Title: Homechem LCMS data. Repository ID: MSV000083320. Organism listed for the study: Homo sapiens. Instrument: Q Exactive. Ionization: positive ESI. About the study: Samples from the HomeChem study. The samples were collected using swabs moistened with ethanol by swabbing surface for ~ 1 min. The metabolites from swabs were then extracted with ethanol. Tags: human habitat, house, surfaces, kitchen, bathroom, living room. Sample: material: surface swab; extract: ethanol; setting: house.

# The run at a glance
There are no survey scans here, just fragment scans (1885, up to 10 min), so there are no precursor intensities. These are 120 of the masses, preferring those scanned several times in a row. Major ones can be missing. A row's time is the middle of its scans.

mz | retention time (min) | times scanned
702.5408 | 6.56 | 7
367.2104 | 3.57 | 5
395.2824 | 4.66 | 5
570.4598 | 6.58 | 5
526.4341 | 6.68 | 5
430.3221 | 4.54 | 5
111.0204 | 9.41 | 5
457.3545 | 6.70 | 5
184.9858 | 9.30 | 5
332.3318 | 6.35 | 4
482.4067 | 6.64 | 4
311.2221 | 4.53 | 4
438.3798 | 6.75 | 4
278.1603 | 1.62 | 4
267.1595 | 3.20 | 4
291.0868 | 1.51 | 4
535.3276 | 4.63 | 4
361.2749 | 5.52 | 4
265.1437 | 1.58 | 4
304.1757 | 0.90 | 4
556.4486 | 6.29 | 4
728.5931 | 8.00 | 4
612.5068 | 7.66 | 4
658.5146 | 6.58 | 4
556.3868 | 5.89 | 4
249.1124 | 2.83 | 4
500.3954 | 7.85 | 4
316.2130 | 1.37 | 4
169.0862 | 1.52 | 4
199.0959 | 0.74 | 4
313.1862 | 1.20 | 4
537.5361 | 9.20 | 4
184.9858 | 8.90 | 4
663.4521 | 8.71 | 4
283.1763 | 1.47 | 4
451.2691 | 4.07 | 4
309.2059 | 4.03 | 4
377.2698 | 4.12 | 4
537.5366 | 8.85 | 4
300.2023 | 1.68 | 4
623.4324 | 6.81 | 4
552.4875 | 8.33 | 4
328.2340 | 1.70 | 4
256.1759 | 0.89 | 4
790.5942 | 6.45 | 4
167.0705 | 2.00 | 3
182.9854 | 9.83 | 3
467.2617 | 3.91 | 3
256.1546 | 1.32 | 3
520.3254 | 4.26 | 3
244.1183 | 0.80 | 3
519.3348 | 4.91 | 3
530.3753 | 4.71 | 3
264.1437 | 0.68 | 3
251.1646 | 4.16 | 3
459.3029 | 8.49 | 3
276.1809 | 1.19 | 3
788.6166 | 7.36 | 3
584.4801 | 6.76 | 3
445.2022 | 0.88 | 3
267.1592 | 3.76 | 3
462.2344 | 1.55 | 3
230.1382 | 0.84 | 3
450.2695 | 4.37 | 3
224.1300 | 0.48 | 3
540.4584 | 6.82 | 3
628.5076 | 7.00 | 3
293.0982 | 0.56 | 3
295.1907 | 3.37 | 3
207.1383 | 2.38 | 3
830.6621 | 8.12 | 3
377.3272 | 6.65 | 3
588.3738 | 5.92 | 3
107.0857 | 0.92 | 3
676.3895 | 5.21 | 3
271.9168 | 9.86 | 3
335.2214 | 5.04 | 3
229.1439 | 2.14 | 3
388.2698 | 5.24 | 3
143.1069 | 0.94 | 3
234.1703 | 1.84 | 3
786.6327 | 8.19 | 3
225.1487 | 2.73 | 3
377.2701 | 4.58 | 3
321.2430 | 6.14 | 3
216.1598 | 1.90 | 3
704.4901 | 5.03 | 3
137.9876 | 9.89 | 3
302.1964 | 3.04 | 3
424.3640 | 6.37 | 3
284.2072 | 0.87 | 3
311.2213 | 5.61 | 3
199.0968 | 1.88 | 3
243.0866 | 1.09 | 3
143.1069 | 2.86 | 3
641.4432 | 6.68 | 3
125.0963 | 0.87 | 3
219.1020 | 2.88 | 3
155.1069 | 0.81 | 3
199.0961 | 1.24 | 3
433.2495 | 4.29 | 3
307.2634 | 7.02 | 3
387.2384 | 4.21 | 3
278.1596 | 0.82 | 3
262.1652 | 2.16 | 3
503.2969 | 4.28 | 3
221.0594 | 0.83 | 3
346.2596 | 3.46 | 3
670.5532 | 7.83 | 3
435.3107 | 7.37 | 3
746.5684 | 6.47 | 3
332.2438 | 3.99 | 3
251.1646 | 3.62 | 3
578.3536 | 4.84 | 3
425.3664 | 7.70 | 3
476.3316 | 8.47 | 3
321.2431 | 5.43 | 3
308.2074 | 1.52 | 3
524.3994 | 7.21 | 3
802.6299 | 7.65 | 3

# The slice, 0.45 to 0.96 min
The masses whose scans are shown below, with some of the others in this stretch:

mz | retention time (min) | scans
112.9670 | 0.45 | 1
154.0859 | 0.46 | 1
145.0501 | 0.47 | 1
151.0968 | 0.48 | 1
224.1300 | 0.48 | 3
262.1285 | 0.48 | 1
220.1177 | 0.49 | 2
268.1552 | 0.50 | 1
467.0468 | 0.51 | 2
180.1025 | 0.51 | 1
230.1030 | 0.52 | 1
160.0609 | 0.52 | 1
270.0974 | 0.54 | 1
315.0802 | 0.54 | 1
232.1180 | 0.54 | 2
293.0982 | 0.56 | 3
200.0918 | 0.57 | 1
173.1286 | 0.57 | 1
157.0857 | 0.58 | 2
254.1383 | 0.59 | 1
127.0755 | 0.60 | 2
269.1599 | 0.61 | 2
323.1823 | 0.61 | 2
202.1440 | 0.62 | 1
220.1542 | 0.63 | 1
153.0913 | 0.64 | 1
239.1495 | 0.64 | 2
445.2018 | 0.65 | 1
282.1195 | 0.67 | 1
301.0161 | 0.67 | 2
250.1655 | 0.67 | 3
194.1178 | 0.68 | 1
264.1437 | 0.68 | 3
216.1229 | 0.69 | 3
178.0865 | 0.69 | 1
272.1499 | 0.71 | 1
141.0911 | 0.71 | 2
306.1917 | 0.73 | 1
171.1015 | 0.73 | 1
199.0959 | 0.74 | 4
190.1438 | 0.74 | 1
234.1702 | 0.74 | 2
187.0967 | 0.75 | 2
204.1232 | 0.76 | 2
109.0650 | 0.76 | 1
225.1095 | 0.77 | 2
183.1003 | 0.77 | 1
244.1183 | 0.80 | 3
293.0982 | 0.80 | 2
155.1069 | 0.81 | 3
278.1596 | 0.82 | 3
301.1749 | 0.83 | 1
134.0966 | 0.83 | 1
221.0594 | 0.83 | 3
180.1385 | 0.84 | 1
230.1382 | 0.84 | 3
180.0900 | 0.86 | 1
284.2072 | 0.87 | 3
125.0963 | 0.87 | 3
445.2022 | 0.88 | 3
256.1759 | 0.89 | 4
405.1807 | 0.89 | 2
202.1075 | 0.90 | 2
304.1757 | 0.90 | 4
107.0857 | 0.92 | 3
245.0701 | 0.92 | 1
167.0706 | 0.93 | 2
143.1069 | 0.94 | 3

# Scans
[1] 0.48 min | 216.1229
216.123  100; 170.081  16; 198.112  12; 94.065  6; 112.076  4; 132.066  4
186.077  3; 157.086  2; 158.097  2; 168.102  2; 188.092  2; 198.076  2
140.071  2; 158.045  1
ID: Likely formula C10H17NO4 ([M+H]+, ion C10H18NO4+).
Possible structures for C10H17NO4 [M+H]+ (probability): CC(=O)CC(C)N1CC(O)CC1C(=O)O 0.20 | other 0.80
Fragment ions: 216.123 precursor | 198.112 C10H16NO3+ | 188.092 C8H14NO4+ | 186.077 C8H12NO4+ | 170.081 C8H12NO3+ | 168.102 C9H14NO2+ | 158.045 C6H8NO4+ | 157.086 C8H13O3+ | 140.071 C7H10NO2+ | 132.066 C5H10NO3+ | 112.076 C6H10NO+ | 94.065 C6H8N+

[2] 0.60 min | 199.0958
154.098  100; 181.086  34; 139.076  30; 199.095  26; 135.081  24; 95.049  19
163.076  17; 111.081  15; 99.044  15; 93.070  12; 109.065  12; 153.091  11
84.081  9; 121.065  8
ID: Likely formula C10H14O4 ([M+H]+, ion C10H15O4+).
Fragment ions: 199.095 precursor | 181.086 C10H13O3+ | 163.076 C10H11O2+ | 153.091 C9H13O2+ | 139.076 C8H11O2+ | 135.081 C9H11O+ | 121.065 C8H9O+ | 111.081 C7H11O+ | 109.065 C7H9O+ | 99.044 C5H7O2+ | 95.049 C6H7O+ | 93.070 C7H9+

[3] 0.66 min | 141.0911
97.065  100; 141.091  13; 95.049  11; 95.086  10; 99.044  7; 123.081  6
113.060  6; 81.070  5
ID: The ion is C8H13O2+.
Fragment ions: 141.091 precursor | 123.081 C8H11O+ | 113.060 C6H9O2+ | 99.044 C5H7O2+ | 97.065 C6H9O+ | 95.086 C7H11+ | 95.049 C6H7O+ | 81.070 C6H9+

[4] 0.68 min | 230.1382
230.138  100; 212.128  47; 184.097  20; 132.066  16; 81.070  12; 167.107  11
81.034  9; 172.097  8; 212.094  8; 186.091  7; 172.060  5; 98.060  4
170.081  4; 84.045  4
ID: Ion formula probably C11H20NO4+.
Fragment ions: 230.138 precursor | 212.128 C11H18NO3+ | 184.097 C9H14NO3+ | 172.097 C8H14NO3+ | 172.060 C7H10NO4+ | 170.081 C8H12NO3+ | 167.107 C10H15O2+ | 132.066 C5H10NO3+ | 98.060 C5H8NO+ | 84.045 C4H6NO+ | 81.070 C6H9+ | 81.034 C5H5O+

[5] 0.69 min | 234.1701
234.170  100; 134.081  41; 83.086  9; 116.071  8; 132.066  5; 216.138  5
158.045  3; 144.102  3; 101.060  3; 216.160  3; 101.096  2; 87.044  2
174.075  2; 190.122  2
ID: The ion is C11H24NO4+.
Fragment ions: 234.170 precursor | 216.160 C11H22NO3+ | 144.102 C7H14NO2+ | 134.081 C5H12NO3+ | 132.066 C5H10NO3+ | 116.071 C5H10NO2+ | 101.096 C6H13O+ | 101.060 C5H9O2+ | 87.044 C4H7O2+ | 83.086 C6H11+

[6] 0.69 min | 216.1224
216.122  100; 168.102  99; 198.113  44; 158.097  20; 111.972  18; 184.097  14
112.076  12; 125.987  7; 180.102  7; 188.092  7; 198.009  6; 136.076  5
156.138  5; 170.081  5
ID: The ion is C10H18NO4+.
Fragment ions: 216.122 precursor | 198.113 C10H16NO3+ | 188.092 C8H14NO4+ | 184.097 C9H14NO3+ | 180.102 C10H14NO2+ | 170.081 C8H12NO3+ | 168.102 C9H14NO2+ | 136.076 C8H10NO+ | 112.076 C6H10NO+

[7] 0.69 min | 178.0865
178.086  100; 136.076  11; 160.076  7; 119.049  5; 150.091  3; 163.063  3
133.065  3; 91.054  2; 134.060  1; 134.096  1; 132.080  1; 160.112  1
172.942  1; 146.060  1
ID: Likely formula C10H11NO2 ([M+H]+, ion C10H12NO2+).
Possible structures for C10H11NO2 [M+H]+ (probability): 5-Hydroxytryptophol, OCCc1c[nH]c2ccc(O)cc12 0.14 | other 0.86
Fragment ions: 178.086 precursor | 163.063 C9H9NO2+• | 160.076 C10H10NO+ | 150.091 C9H12NO+ | 146.060 C9H8NO+ | 136.076 C8H10NO+ | 134.096 C9H12N+ | 134.060 C8H8NO+ | 133.065 C9H9O+ | 132.080 C9H10N+ | 119.049 C8H7O+ | 91.054 C7H7+

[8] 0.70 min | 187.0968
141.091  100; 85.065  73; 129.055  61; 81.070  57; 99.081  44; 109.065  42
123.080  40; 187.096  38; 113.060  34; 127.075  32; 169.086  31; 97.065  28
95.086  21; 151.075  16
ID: The ion is C9H15O4+. Possibly formed in the source.
Fragment ions: 187.096 precursor | 169.086 C9H13O3+ | 151.075 C9H11O2+ | 141.091 C8H13O2+ | 129.055 C6H9O3+ | 127.075 C7H11O2+ | 123.080 C8H11O+ | 113.060 C6H9O2+ | 109.065 C7H9O+ | 99.081 C6H11O+ | 97.065 C6H9O+ | 95.086 C7H11+ | 85.065 C5H9O+ | 81.070 C6H9+

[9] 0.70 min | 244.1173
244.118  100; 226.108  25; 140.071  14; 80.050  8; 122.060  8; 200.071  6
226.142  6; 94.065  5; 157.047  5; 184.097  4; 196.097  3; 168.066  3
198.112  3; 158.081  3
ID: The ion is C11H18NO5+.
Fragment ions: 244.118 precursor | 226.108 C11H16NO4+ | 198.112 C10H16NO3+ | 196.097 C10H14NO3+ | 184.097 C9H14NO3+ | 168.066 C8H10NO3+ | 158.081 C7H12NO3+ | 140.071 C7H10NO2+ | 122.060 C7H8NO+ | 94.065 C6H8N+ | 80.050 C5H6N+

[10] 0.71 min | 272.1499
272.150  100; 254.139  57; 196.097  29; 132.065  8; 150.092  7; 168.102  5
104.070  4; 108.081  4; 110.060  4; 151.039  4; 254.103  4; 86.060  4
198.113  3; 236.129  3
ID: Likely formula C13H21NO5 ([M+H]+, ion C13H22NO5+).
Fragment ions: 272.150 precursor | 254.139 C13H20NO4+ | 236.129 C13H18NO3+ | 198.113 C10H16NO3+ | 196.097 C10H14NO3+ | 168.102 C9H14NO2+ | 150.092 C9H12NO+ | 132.065 C5H10NO3+ | 110.060 C6H8NO+ | 108.081 C7H10N+ | 104.070 C4H10NO2+ | 86.060 C4H8NO+

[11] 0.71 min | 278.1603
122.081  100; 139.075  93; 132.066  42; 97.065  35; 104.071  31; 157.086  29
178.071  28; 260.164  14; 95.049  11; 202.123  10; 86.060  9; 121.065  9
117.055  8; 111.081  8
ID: Ion formula probably C12H24NO6+. Another ion of the same compound would help confirm this.
Fragment ions: 178.071 C6H12NO5+ | 157.086 C8H13O3+ | 139.075 C8H11O2+ | 121.065 C8H9O+ | 117.055 C5H9O3+ | 111.081 C7H11O+ | 97.065 C6H9O+ | 95.049 C6H7O+

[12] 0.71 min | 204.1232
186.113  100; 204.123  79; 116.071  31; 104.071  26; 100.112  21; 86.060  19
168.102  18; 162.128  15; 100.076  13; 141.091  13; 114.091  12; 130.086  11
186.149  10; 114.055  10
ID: The ion is C9H18NO4+.
Fragment ions: 204.123 precursor | 186.113 C9H16NO3+ | 168.102 C9H14NO2+ | 141.091 C8H13O2+ | 130.086 C6H12NO2+ | 116.071 C5H10NO2+ | 114.091 C6H12NO+ | 114.055 C5H8NO2+ | 104.071 C4H10NO2+ | 100.112 C6H14N+ | 100.076 C5H10NO+ | 86.060 C4H8NO+

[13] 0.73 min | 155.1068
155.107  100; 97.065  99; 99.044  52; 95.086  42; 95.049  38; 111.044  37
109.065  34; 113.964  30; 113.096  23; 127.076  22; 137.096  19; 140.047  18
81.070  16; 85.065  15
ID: The ion is C9H15O2+.
Fragment ions: 155.107 precursor | 137.096 C9H13O+ | 127.076 C7H11O2+ | 113.096 C7H13O+ | 111.044 C6H7O2+ | 109.065 C7H9O+ | 99.044 C5H7O2+ | 97.065 C6H9O+ | 95.086 C7H11+ | 95.049 C6H7O+ | 85.065 C5H9O+ | 81.070 C6H9+

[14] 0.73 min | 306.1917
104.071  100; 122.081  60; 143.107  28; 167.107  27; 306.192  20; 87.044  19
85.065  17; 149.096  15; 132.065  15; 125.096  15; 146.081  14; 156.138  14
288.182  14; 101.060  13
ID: Likely formula C14H27NO6 ([M+H]+, ion C14H28NO6+).
Possible structures for C14H27NO6 [M+H]+ (probability): O=C(O)CCCCCCCCC(=O)NC(CO)(CO)CO (in silico) 0.07 | 10-[bis(2-hydroxyethyl)amino]oxy-10-oxodecanoic acid, O=C(O)CCCCCCCCC(=O)ON(CCO)CCO 0.05 | other 0.88
Fragment ions: 306.192 precursor | 288.182 C14H26NO5+ | 167.107 C10H15O2+ | 156.138 C9H18NO+ | 149.096 C10H13O+ | 146.081 C6H12NO3+ | 143.107 C8H15O2+ | 132.065 C5H10NO3+ | 125.096 C8H13O+ | 122.081 C4H12NO3+ | 104.071 C4H10NO2+ | 101.060 C5H9O2+ | 87.044 C4H7O2+ | 85.065 C5H9O+

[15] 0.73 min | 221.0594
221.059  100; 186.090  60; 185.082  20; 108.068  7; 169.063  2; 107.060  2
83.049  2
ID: Likely formula C10H9ClN4 ([M+H]+, ion C10H10ClN4+).
Possible structures for C10H9ClN4 [M+H]+ (probability): 4-N-(6-chloropyridazin-3-yl)benzene-1,4-diamine, Nc1ccc(Nc2ccc(Cl)nn2)cc1 0.29 | 4-N-(5-chloropyrimidin-2-yl)benzene-1,4-diamine, Nc1ccc(Nc2ncc(Cl)cn2)cc1 0.04 | Nc1ccc(Nc2nccc(Cl)n2)cc1 (in silico) 0.03 | other 0.64
Fragment ions: 221.059 precursor | 186.090 C10H10N4+• | 185.082 C10H9N4+ | 108.068 C6H8N2+•

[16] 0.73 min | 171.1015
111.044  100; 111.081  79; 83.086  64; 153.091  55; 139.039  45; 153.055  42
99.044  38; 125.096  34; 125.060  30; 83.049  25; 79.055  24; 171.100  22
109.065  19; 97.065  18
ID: The ion is C9H15O3+.
Fragment ions: 171.100 precursor | 153.091 C9H13O2+ | 125.096 C8H13O+ | 125.060 C7H9O2+ | 111.081 C7H11O+ | 111.044 C6H7O2+ | 109.065 C7H9O+ | 99.044 C5H7O2+ | 97.065 C6H9O+ | 83.086 C6H11+ | 83.049 C5H7O+ | 79.055 C6H7+

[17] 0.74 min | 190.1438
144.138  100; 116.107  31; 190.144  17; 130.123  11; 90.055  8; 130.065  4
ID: Likely formula C9H19NO3 ([M+H]+, ion C9H20NO3+).
Fragment ions: 190.144 precursor | 144.138 C8H18NO+ | 130.123 C7H16NO+ | 116.107 C6H14NO+ | 90.055 C3H8NO2+

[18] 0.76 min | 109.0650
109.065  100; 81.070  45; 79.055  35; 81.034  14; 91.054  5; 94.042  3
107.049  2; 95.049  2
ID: The ion is C7H9O+.
Fragment ions: 109.065 precursor | 91.054 C7H7+ | 81.070 C6H9+ | 81.034 C5H5O+ | 79.055 C6H7+

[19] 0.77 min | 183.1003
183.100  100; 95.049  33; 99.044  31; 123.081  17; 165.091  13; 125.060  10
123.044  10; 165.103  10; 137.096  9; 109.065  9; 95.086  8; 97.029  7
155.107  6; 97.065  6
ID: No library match. No formula scored well. Neutral losses: H2O to 165.091. By mass alone: 155.107 C9H15O2+, 137.096 C9H13O+, 125.060 C7H9O2+, 123.081 C8H11O+, 123.044 C7H7O2+, 109.065 C7H9O+, 99.044 C5H7O2+, 97.065 C6H9O+, 97.029 C5H5O2+, 95.086 C7H11+, 95.049 C6H7O+.

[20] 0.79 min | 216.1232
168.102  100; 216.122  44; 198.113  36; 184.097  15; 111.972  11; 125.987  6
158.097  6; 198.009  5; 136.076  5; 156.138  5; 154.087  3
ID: The ion is C10H18NO4+.
Fragment ions: 216.122 precursor | 198.113 C10H16NO3+ | 184.097 C9H14NO3+ | 168.102 C9H14NO2+ | 136.076 C8H10NO+

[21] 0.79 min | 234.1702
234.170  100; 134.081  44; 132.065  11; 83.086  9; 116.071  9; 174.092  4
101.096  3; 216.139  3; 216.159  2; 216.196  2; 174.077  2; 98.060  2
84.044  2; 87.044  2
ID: The ion is C11H24NO4+.
Fragment ions: 234.170 precursor | 134.081 C5H12NO3+ | 132.065 C5H10NO3+ | 116.071 C5H10NO2+ | 101.096 C6H13O+ | 98.060 C5H8NO+ | 83.086 C6H11+

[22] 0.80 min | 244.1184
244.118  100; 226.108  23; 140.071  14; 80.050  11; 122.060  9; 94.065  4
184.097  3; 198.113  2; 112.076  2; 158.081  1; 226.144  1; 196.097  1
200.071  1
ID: The ion is C11H18NO5+.
Fragment ions: 244.118 precursor | 226.108 C11H16NO4+ | 198.113 C10H16NO3+ | 184.097 C9H14NO3+ | 158.081 C7H12NO3+ | 140.071 C7H10NO2+ | 122.060 C7H8NO+ | 112.076 C6H10NO+ | 94.065 C6H8N+ | 80.050 C5H6N+

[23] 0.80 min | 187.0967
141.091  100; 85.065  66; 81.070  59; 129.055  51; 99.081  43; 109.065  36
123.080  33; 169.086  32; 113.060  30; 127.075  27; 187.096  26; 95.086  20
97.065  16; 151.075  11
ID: The ion is C9H15O4+. Possibly formed in the source.
Fragment ions: 187.096 precursor | 169.086 C9H13O3+ | 151.075 C9H11O2+ | 141.091 C8H13O2+ | 129.055 C6H9O3+ | 127.075 C7H11O2+ | 123.080 C8H11O+ | 113.060 C6H9O2+ | 109.065 C7H9O+ | 99.081 C6H11O+ | 97.065 C6H9O+ | 95.086 C7H11+ | 85.065 C5H9O+ | 81.070 C6H9+

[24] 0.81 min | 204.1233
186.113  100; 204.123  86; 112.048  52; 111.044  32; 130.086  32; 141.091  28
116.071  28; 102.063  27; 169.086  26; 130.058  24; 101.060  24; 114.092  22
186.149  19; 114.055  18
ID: The ion is C9H18NO4+.
Fragment ions: 204.123 precursor | 186.113 C9H16NO3+ | 169.086 C9H13O3+ | 141.091 C8H13O2+ | 130.086 C6H12NO2+ | 116.071 C5H10NO2+ | 114.092 C6H12NO+ | 114.055 C5H8NO2+ | 111.044 C6H7O2+ | 101.060 C5H9O2+

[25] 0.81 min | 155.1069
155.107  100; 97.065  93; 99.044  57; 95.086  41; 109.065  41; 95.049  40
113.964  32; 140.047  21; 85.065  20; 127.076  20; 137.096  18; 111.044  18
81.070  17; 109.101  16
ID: The ion is C9H15O2+.
Fragment ions: 155.107 precursor | 137.096 C9H13O+ | 127.076 C7H11O2+ | 111.044 C6H7O2+ | 109.101 C8H13+ | 109.065 C7H9O+ | 99.044 C5H7O2+ | 97.065 C6H9O+ | 95.086 C7H11+ | 95.049 C6H7O+ | 85.065 C5H9O+ | 81.070 C6H9+

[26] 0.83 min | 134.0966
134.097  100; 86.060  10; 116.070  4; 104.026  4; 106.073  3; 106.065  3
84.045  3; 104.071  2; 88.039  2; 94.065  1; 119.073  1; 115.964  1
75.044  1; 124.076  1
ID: Likely formula C9H11N ([M+H]+, ion C9H12N+).

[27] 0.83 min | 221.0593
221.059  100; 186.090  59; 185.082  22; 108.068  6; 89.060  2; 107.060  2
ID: The ion is C10H10ClN4+.
Fragment ions: 221.059 precursor | 186.090 C10H10N4+• | 185.082 C10H9N4+

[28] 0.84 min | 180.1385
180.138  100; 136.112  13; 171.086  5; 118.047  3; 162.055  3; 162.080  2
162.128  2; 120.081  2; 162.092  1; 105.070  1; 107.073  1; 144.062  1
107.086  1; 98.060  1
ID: The ion is C11H18NO+.
Fragment ions: 180.138 precursor | 162.128 C11H16N+ | 136.112 C9H14N+ | 120.081 C8H10N+ | 107.086 C8H11+ | 105.070 C8H9+ | 98.060 C5H8NO+

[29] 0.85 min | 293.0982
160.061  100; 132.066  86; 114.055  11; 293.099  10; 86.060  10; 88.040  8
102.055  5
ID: Putatively EDTA (C10H16N2O8, [M+H]+): O=C(O)CN(CCN(CC(=O)O)CC(=O)O)CC(=O)O. (Carboxylic acids and derivatives).
Fragment ions: 293.099 precursor | 160.061 C6H10NO4+ | 132.066 C5H10NO3+ | 114.055 C5H8NO2+ | 102.055 C4H8NO2+ | 88.040 C3H6NO2+ | 86.060 C4H8NO+

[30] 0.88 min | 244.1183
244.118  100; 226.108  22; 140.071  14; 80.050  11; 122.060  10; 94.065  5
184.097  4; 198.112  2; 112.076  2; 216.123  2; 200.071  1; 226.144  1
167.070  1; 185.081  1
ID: The ion is C11H18NO5+.
Fragment ions: 244.118 precursor | 226.108 C11H16NO4+ | 216.123 C10H18NO4+ | 198.112 C10H16NO3+ | 185.081 C9H13O4+ | 184.097 C9H14NO3+ | 167.070 C9H11O3+ | 140.071 C7H10NO2+ | 122.060 C7H8NO+ | 112.076 C6H10NO+ | 94.065 C6H8N+ | 80.050 C5H6N+

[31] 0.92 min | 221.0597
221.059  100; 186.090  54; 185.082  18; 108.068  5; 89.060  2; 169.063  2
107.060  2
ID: Likely formula C10H9ClN4 ([M+H]+, ion C10H10ClN4+).
Possible structures for C10H9ClN4 [M+H]+ (probability): 4-N-(6-chloropyridazin-3-yl)benzene-1,4-diamine, Nc1ccc(Nc2ccc(Cl)nn2)cc1 0.29 | 4-N-(5-chloropyrimidin-2-yl)benzene-1,4-diamine, Nc1ccc(Nc2ncc(Cl)cn2)cc1 0.04 | Nc1ccc(Nc2nccc(Cl)n2)cc1 (in silico) 0.03 | other 0.64
Fragment ions: 221.059 precursor | 186.090 C10H10N4+• | 185.082 C10H9N4+

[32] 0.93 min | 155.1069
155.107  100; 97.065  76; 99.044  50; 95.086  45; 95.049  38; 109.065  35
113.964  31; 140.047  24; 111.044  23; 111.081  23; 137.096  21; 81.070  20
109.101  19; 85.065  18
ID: Likely formula C9H14O2 ([M+H]+, ion C9H15O2+).
Fragment ions: 155.107 precursor | 137.096 C9H13O+ | 111.081 C7H11O+ | 111.044 C6H7O2+ | 109.101 C8H13+ | 109.065 C7H9O+ | 99.044 C5H7O2+ | 97.065 C6H9O+ | 95.086 C7H11+ | 95.049 C6H7O+ | 85.065 C5H9O+ | 81.070 C6H9+

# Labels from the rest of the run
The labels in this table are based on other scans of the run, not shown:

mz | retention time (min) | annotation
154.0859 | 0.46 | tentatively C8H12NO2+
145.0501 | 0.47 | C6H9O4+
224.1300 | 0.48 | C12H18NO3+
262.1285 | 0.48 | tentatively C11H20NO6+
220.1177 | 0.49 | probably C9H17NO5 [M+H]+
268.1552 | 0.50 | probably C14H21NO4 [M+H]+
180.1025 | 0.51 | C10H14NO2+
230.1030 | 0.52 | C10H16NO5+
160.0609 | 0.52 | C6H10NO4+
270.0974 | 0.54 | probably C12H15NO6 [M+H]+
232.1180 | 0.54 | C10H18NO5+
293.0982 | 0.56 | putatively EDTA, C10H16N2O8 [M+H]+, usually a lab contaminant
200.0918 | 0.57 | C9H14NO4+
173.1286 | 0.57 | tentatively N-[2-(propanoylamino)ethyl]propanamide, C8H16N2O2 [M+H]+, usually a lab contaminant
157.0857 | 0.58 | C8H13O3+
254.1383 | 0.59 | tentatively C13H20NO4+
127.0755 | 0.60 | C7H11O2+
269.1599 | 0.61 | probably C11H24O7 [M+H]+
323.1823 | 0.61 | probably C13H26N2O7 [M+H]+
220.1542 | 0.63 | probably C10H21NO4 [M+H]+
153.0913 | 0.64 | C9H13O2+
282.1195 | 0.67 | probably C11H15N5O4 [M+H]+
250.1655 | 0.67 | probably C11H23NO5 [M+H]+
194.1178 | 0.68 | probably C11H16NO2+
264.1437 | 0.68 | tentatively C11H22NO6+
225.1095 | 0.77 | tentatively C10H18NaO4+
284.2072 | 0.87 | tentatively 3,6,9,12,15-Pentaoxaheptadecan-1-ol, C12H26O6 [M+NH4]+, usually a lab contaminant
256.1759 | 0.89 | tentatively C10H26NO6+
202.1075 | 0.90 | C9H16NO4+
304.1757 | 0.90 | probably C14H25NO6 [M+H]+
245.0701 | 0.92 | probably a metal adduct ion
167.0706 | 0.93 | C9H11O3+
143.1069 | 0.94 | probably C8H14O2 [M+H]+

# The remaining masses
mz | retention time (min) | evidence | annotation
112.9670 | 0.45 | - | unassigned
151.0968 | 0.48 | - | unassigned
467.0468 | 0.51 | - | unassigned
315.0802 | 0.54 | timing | probably [M+Na]+ of the molecule that gives 293.0982 (putatively EDTA), usually a lab contaminant
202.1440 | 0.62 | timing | probably [M+H-H2O]+ of the molecule that gives 220.1542 (C10H21NO4)
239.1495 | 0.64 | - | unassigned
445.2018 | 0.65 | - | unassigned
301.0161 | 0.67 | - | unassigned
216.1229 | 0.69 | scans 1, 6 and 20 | probably C10H17NO4 [M+H]+
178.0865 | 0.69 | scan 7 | probably C10H11NO2 [M+H]+
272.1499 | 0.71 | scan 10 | probably C13H21NO5 [M+H]+
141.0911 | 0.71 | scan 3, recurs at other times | C8H13O2+ (perhaps background, or a peak's tail)
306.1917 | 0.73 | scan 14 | probably C14H27NO6 [M+H]+
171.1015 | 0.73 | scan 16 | C9H15O3+
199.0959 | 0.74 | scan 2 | probably C10H14O4 [M+H]+
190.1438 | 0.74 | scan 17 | probably C9H19NO3 [M+H]+
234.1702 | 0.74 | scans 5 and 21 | C11H24NO4+
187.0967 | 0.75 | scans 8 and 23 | C9H15O4+
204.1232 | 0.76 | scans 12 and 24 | C9H18NO4+
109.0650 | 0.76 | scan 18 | C7H9O+
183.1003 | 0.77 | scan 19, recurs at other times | unassigned (perhaps background, or a peak's tail)
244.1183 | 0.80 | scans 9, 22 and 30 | C11H18NO5+
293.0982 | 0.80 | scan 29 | putatively EDTA, C10H16N2O8 [M+H]+, usually a lab contaminant
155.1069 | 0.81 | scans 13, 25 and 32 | probably C9H14O2 [M+H]+
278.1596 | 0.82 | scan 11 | tentatively C12H24NO6+
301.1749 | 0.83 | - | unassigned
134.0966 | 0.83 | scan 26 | probably C9H11N [M+H]+
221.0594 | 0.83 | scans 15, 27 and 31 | probably C10H9ClN4 [M+H]+
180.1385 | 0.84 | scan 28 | C11H18NO+
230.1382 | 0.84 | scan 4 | tentatively C11H20NO4+
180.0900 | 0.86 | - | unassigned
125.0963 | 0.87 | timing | probably [M+H-H2O]+ of the molecule that gives 143.1069 (C8H14O2)
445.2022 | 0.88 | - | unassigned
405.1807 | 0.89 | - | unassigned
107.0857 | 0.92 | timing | probably [M+H-2H2O]+ of the molecule that gives 143.1069 (C8H14O2)

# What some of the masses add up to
- At 0.56 min, 2 masses probably come from one molecule, putatively EDTA (C10H16N2O8), usually a lab contaminant: 293.0982 [M+H]+ and 315.0802 [M+Na]+.
- At 0.63 min, 2 masses probably come from one molecule, C10H21NO4: 220.1542 [M+H]+ and 202.1440 [M+H-H2O]+.
- At 0.94 min, 3 masses probably come from one molecule, C8H14O2: 143.1069 [M+H]+, 125.0963 [M+H-H2O]+ and 107.0857 [M+H-2H2O]+.